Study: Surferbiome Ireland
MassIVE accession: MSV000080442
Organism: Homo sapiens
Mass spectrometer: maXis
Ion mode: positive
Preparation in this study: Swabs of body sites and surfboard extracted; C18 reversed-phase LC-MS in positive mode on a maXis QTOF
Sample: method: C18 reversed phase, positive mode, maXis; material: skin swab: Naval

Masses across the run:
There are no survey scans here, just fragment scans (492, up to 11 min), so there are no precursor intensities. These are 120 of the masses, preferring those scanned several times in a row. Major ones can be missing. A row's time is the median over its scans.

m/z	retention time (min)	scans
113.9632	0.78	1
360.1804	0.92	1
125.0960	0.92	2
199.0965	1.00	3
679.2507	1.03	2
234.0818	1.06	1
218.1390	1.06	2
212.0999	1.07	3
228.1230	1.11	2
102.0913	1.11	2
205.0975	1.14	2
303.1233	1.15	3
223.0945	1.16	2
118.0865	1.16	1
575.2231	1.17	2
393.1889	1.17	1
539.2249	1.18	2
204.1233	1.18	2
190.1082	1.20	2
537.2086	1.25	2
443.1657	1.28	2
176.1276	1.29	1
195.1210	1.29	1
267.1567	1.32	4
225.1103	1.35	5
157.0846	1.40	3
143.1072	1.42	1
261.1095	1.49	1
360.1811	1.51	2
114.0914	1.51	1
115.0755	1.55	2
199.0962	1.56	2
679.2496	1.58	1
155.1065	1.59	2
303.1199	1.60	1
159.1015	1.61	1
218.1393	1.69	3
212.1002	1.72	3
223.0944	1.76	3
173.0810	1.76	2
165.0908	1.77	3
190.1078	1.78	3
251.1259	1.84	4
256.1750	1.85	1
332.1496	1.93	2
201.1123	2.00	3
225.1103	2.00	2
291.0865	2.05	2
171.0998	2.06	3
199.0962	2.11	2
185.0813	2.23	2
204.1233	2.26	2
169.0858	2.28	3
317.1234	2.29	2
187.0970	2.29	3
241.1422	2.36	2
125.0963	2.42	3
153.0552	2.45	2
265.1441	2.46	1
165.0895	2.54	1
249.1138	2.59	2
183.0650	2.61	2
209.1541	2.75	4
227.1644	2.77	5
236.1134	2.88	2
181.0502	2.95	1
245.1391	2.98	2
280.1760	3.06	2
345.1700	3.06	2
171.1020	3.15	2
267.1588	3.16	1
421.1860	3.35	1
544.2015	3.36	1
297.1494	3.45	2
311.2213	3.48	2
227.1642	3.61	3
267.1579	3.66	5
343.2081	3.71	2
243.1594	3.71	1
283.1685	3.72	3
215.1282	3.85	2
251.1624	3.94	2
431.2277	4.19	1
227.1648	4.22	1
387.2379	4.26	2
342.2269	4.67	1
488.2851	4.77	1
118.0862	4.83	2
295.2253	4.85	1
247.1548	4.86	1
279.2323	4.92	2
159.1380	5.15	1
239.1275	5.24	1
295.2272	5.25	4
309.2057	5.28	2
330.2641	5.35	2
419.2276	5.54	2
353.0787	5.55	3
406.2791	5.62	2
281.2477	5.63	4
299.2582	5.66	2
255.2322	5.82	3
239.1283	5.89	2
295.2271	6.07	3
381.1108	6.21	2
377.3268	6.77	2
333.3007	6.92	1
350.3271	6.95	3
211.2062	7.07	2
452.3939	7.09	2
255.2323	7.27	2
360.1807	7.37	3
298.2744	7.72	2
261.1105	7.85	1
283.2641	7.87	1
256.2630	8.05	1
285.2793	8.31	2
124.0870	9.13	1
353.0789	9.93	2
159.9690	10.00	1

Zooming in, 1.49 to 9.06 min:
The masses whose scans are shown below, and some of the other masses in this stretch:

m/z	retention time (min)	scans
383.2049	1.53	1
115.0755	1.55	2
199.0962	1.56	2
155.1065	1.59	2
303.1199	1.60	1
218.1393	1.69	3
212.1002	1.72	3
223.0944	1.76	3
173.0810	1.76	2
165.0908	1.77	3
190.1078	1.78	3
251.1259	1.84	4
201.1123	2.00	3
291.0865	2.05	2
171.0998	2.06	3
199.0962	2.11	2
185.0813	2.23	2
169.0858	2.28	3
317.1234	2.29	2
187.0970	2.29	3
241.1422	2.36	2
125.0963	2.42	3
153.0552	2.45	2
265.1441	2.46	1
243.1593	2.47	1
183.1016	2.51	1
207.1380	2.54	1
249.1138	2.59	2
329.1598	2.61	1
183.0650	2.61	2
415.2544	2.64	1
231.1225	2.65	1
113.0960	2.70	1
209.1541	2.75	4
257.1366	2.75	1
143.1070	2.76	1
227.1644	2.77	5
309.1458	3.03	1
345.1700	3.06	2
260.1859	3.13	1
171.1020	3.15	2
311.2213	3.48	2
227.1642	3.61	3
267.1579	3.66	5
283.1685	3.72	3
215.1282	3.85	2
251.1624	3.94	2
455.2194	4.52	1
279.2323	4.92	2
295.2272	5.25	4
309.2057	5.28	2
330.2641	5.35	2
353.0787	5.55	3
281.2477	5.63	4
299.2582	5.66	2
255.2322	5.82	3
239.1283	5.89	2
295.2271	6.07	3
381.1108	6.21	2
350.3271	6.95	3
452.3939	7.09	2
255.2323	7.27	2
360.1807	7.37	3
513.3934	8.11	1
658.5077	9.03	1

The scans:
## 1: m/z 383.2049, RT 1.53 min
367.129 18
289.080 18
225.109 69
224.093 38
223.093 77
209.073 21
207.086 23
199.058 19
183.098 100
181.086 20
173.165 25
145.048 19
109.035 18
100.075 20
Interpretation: Low-mass fragments fit 173.165 C9H21N2O+.

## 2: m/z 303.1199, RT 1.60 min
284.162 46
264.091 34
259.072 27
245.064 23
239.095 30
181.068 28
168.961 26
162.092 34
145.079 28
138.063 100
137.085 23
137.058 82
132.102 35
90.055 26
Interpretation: Low-mass fragments fit 90.055 C3H8NO2+.

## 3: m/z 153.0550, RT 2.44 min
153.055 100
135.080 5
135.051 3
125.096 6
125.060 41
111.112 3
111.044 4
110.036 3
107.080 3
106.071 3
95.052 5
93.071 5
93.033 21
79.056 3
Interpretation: C8H9O3+; most likely C8H8O3 as [M+H]+. No structure assigned. Confidence 0.70.
Assigned peaks:
  153.055 C8H9O3+ (precursor)
  125.060 C7H9O2+
  111.044 C6H7O2+
  93.033 C6H5O+

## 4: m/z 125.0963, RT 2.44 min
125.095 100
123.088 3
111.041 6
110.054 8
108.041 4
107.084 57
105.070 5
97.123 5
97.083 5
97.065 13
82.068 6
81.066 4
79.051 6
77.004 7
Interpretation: C8H13O+; most likely C8H12O as [M+H]+. No structure assigned.

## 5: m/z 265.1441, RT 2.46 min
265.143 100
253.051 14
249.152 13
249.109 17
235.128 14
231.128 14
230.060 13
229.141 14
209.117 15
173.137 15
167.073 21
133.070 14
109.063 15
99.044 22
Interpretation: C15H21O4+; most likely C15H20O4 as [M+H]+. No structure assigned. Much of the strong signal is not assigned to this ion.

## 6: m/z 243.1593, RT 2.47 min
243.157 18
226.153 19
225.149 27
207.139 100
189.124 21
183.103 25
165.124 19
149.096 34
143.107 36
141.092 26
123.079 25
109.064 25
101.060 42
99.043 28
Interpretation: Losses from the precursor: H2O to 225.149, 2 H2O to 207.139. Formula candidates: C13H23O4+ 0.91. The first would be C13H22O4 as [M+H]+. Under C13H23O4+: fragment formulas: 225.149 C13H21O3+, 207.139 C13H19O2+, 183.103 C10H15O3+, 149.096 C10H13O+, 143.107 C8H15O2+, 109.064 C7H9O+, 101.060 C5H9O2+, 99.043 C5H7O2+.

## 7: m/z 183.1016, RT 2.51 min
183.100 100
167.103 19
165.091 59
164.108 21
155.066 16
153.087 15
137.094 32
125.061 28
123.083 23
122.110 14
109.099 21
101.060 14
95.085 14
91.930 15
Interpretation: Losses from the precursor: H2O to 165.091. Low-mass fragments fit 101.060 C5H9O2+, 95.085 C7H11+.

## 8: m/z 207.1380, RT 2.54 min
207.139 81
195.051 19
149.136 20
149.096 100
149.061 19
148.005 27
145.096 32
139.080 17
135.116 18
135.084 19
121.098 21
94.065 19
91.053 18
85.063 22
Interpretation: Ion formula C13H19O2+; adduct and structure open. Much of the strong signal is not assigned to this ion.

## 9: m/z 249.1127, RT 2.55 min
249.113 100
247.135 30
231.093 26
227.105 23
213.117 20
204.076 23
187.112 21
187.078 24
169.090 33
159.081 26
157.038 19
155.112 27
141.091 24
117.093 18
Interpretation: Tentative composition C14H17O4+. Much of the strong signal is not assigned to this ion.

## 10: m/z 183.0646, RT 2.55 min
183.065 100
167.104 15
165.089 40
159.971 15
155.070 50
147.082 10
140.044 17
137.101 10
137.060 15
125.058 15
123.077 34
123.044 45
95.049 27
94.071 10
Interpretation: Tentative composition C9H11O4+.

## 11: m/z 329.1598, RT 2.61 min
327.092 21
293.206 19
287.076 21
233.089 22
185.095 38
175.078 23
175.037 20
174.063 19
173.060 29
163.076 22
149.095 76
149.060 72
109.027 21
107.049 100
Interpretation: Tentative composition C16H25O7+.

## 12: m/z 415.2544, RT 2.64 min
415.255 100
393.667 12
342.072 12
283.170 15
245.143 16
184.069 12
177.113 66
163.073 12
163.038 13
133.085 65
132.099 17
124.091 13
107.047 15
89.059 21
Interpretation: Tentative composition C18H39O10+.

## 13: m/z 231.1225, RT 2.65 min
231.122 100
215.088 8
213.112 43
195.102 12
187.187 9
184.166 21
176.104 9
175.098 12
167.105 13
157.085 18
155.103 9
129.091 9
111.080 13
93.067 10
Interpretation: Tentative composition C11H19O5+.

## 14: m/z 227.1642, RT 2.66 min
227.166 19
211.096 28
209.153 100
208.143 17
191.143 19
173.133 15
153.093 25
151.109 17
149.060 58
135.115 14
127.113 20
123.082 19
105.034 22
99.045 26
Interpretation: Ion formula C13H23O3+; adduct and structure open.

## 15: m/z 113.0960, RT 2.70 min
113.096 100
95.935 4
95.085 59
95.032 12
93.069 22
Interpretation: C7H13O+; most likely C7H12O as [M+H]+. No structure assigned. Confidence 0.90.
Assigned peaks:
  113.096 C7H13O+ (precursor)
  95.085 C7H11+
Ranked candidates for C7H12O [M+H]+:
  2-methylcyclohexanone, CC1CCCCC1=O: 12%
  3-ethenyl-3-methylcyclobutan-1-ol, C=CC1(C)CC(O)C1: 12%
  CC12CCC1(C)C2O (in silico): 5%
  something else: 71%

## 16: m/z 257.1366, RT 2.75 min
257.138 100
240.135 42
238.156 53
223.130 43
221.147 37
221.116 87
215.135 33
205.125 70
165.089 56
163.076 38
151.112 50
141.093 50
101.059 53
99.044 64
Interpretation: Tentative composition C11H22NaO5+. Another ion of the same compound would help confirm this.

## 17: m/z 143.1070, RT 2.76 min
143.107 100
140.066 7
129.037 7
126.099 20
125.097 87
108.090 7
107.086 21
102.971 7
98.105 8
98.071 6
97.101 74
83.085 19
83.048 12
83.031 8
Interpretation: C8H15O2+; most likely C8H14O2 as [M+H]+. No structure assigned. A better scan would help confirm this. Confidence 0.81.
Assigned peaks:
  143.107 C8H15O2+ (precursor)
  125.097 C8H13O+
  107.086 C8H11+
  97.101 C7H13+
  83.085 C6H11+
  83.048 C5H7O+
Ranked candidates for C8H14O2 [M+H]+:
  CCCC1CCCC(=O)O1: 26%
  gamma-Octanolactone, CCCCC1CCC(=O)O1: 15%
  3-methyl-4-(2-methylpropyl)oxetan-2-one, CC(C)CC1OC(=O)C1C: 8%
  something else: 51%

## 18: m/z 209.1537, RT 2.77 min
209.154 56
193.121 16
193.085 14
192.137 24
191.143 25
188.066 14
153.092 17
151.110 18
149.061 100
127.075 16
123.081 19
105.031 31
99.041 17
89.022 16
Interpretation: Tentative composition C13H21O2+. Much of the strong signal is not assigned to this ion.

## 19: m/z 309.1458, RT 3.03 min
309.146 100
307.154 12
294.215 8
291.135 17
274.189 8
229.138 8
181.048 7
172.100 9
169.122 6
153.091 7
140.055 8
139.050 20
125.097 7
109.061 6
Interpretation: Losses from the precursor: H2O to 291.135. Low-mass fragments fit 139.050 C6H7N2O2+.

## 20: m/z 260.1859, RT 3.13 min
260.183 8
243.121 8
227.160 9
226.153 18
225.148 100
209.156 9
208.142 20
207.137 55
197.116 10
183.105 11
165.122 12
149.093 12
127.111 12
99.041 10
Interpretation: Tentative composition C13H26NO4+. Confidence 0.83.
Assigned peaks:
  260.183 C13H26NO4+ (precursor)
  225.148 C13H21O3+
  207.137 C13H19O2+
  127.111 C8H15O+

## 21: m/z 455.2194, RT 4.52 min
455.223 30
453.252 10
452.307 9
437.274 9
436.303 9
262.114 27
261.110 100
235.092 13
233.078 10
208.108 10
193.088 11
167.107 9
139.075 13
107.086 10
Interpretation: Low-mass fragments fit 107.086 C8H11+.

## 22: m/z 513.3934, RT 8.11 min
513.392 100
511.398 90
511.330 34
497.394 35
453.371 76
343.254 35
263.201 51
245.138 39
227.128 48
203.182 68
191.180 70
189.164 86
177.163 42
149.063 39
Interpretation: Tentative composition C33H53O4+. Much of the strong signal is not assigned to this ion.

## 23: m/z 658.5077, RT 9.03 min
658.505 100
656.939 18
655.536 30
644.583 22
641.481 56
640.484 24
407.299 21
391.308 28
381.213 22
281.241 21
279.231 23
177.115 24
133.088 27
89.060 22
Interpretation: Losses from the precursor: NH3 to 641.481. Low-mass fragments fit 89.060 C4H9O2+. Commonly read as 89.060 (polyethylene glycol unit), though other structures fit.

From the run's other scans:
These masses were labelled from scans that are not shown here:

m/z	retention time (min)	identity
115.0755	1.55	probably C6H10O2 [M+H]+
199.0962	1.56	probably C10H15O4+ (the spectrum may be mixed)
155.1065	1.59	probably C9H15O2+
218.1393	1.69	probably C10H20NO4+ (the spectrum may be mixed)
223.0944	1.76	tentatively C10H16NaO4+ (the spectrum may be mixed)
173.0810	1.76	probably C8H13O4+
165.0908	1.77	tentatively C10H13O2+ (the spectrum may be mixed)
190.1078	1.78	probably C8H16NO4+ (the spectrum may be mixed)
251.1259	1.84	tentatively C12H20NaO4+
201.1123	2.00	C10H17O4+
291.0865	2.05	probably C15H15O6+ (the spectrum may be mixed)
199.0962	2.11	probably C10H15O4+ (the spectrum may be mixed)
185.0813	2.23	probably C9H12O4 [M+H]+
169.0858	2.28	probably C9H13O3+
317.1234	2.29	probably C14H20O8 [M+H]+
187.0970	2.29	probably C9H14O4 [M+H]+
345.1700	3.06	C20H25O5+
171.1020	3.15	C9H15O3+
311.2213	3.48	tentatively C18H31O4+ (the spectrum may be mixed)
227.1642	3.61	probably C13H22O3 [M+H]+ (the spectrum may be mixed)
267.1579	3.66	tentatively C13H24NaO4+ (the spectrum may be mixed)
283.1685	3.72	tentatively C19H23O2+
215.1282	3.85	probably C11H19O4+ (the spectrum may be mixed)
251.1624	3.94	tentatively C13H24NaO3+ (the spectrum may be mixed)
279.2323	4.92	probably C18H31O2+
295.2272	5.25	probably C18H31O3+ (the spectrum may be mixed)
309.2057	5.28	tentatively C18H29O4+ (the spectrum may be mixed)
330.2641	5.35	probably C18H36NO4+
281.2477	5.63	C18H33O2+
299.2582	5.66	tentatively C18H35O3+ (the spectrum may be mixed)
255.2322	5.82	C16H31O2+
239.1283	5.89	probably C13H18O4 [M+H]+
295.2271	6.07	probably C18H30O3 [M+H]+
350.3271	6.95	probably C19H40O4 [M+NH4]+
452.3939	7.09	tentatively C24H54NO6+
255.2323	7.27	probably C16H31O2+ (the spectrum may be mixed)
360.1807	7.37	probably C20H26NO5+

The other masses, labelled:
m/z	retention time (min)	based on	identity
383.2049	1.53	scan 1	unknown
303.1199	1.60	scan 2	unknown
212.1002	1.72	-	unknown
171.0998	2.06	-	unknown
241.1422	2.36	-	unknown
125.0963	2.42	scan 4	probably C8H12O [M+H]+
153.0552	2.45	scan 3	probably C8H8O3 [M+H]+
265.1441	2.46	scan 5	probably C15H20O4 [M+H]+ (the spectrum may be mixed)
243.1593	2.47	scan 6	unknown
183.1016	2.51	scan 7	unknown
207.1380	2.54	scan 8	probably C13H19O2+ (the spectrum may be mixed)
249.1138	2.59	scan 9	tentatively C14H17O4+ (the spectrum may be mixed)
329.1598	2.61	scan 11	tentatively C16H25O7+
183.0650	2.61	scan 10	tentatively C9H11O4+
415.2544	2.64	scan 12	tentatively C18H39O10+
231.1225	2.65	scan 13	tentatively C11H19O5+
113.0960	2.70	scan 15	probably C7H12O [M+H]+
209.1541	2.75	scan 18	tentatively C13H21O2+ (the spectrum may be mixed)
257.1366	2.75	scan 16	tentatively C11H22NaO5+
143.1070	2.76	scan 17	probably C8H14O2 [M+H]+
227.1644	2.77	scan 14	probably C13H23O3+
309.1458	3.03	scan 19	unknown
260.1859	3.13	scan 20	tentatively C13H26NO4+
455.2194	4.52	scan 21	unknown
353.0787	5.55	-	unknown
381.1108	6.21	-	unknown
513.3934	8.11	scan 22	tentatively C33H53O4+ (the spectrum may be mixed)
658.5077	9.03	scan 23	unknown